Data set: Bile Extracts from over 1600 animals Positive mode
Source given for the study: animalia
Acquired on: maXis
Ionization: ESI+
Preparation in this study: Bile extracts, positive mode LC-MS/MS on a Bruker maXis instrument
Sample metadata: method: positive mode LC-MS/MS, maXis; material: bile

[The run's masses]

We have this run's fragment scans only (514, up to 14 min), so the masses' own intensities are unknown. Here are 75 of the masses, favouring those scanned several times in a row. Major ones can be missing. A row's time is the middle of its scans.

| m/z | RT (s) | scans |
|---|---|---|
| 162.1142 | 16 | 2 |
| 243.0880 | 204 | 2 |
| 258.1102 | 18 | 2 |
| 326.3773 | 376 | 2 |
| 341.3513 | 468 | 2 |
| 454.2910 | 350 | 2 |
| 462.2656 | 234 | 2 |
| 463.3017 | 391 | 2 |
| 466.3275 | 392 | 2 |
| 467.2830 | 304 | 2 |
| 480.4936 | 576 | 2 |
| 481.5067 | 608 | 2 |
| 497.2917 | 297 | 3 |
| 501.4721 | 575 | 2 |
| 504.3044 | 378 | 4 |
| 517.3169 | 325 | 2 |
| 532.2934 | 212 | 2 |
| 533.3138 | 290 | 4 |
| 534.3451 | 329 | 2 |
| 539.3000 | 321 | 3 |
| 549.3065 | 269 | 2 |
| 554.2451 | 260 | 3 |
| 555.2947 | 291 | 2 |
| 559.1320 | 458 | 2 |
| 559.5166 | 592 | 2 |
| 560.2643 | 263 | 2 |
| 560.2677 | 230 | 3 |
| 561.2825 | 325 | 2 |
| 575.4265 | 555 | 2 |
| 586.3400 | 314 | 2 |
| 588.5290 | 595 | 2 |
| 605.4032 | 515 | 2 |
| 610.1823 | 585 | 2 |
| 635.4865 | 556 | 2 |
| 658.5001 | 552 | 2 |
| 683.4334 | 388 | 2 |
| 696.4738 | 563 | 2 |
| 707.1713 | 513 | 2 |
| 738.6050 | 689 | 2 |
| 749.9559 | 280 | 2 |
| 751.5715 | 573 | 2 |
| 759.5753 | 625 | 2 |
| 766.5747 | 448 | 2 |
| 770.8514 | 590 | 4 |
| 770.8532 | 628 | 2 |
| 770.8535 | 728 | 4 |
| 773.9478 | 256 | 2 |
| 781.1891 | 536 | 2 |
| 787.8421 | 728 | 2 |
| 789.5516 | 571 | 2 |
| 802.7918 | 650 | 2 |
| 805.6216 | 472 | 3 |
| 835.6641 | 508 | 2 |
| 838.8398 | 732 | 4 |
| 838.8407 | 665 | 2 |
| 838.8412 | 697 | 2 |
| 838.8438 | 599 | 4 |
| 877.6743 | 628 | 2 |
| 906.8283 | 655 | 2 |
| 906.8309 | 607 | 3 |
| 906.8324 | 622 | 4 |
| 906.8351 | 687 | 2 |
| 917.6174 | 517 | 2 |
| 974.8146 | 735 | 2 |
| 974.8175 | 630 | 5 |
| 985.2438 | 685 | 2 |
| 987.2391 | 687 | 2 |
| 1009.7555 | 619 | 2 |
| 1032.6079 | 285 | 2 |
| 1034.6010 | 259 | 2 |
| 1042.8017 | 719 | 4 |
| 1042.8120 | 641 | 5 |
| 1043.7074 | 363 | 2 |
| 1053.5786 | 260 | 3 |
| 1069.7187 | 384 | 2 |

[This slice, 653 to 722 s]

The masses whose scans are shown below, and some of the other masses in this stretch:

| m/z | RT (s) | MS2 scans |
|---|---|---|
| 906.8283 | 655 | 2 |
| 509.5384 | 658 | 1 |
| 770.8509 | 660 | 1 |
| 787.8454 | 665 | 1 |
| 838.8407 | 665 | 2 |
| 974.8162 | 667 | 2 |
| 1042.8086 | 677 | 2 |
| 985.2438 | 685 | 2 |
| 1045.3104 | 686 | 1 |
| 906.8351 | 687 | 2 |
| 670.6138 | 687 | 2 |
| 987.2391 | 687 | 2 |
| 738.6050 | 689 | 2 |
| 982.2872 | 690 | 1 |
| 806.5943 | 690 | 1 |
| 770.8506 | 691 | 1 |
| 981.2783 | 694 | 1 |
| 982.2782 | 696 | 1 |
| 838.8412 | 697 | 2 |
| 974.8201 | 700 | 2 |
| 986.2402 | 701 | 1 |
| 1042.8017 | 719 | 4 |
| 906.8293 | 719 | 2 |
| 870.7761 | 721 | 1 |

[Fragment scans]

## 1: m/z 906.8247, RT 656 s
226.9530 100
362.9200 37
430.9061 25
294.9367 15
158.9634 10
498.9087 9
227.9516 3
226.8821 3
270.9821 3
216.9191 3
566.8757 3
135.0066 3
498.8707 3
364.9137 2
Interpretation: Likely salt cluster ion. A better scan would help confirm this. Confidence 0.88.

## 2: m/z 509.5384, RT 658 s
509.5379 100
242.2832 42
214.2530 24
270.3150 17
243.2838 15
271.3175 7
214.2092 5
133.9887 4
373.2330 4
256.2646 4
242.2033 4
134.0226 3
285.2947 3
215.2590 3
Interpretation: Ranked ion formulas (unconfirmed): C33H69N2O+ 0.33.

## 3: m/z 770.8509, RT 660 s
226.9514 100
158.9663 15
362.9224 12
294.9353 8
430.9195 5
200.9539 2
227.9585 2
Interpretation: Likely salt cluster ion. A better scan would help confirm this. Confidence 0.88.

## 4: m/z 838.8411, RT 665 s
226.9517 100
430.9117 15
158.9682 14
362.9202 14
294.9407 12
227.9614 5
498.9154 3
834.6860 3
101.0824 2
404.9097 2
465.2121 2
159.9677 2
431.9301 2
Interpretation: Likely salt cluster ion. Confidence 0.89.

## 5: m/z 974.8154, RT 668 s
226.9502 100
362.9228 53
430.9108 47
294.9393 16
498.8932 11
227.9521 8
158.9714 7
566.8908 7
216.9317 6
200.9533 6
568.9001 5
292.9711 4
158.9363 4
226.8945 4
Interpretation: Ion formula probably C63H108NO6+. A better scan would help confirm this. Much of the strong signal is not assigned to this ion.

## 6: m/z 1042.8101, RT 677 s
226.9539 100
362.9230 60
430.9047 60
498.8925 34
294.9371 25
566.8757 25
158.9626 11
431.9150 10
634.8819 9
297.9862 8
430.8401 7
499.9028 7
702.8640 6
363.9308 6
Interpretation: Ion formula probably C64H109NNaO8+. This ion alone may not settle the call. Much of the strong signal is not assigned to this ion.

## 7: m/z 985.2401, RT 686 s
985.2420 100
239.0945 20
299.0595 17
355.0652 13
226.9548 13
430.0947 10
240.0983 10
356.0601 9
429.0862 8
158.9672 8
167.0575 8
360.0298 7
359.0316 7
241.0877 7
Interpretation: Likely siloxane background ion. A better scan would help confirm this. Confidence 0.79.

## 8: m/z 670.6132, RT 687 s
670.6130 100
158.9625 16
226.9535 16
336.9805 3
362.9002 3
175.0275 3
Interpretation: Likely inorganic or metal-containing ion. Confidence 0.80.

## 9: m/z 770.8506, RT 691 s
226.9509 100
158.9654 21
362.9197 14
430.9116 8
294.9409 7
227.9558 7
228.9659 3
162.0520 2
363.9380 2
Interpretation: Likely salt cluster ion. A better scan would help confirm this. Confidence 0.88.

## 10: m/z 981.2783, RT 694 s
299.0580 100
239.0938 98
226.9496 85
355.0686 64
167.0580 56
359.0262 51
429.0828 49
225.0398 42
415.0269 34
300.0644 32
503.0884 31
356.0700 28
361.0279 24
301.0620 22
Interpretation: Likely siloxane background ion. A better scan would help confirm this. Confidence 0.93.

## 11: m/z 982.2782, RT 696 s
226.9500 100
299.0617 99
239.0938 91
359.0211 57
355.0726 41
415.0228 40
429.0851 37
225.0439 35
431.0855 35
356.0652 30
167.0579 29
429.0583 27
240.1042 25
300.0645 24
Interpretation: Ion formula probably C43H52NO25+. Confidence 0.53.
Peaks: 356.0652 = C7H18NO15+ | 299.0617 = C9H15O11+ | 240.1042 = C15H14NO2+ | 225.0439 = C13H7NO3+• | 167.0579 = C8H9NO3+•

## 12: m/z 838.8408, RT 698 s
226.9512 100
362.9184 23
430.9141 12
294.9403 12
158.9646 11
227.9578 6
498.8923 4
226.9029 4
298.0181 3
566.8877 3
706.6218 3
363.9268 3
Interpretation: Likely salt cluster ion. Confidence 0.89.

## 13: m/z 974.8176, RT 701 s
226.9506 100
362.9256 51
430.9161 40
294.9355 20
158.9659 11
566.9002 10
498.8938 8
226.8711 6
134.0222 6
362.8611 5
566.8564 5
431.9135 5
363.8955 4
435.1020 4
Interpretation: Likely salt cluster ion. Confidence 0.65.

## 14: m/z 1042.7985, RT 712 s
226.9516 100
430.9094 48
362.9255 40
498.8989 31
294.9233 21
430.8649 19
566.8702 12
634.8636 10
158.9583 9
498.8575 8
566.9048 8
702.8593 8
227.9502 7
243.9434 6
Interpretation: Likely salt cluster ion. Confidence 0.70.

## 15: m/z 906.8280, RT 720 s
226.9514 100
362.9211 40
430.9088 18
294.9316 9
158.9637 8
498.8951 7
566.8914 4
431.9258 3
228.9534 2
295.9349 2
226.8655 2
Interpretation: Likely salt cluster ion. Confidence 0.90.

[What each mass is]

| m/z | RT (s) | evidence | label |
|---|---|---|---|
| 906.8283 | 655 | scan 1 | probably a salt cluster ion |
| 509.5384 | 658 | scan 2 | not assigned |
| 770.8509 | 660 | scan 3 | probably a salt cluster ion |
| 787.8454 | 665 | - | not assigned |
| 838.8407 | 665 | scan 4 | probably a salt cluster ion |
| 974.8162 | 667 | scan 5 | tentatively C63H108NO6+ (the spectrum may be mixed) |
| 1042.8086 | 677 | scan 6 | tentatively C64H109NNaO8+ (the spectrum may be mixed) |
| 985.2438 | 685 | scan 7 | probably a siloxane background ion |
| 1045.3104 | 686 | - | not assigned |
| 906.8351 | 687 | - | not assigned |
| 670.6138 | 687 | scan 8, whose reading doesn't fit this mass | not assigned |
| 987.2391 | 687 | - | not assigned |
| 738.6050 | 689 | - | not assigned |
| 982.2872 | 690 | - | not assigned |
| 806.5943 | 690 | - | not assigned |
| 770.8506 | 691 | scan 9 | probably a salt cluster ion |
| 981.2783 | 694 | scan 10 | probably a siloxane background ion |
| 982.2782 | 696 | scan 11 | tentatively C43H52NO25+ |
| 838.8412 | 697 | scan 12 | probably a salt cluster ion |
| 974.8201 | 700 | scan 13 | probably a salt cluster ion |
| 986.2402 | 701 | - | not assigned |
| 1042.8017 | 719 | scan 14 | probably a salt cluster ion |
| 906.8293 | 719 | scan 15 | probably a salt cluster ion |
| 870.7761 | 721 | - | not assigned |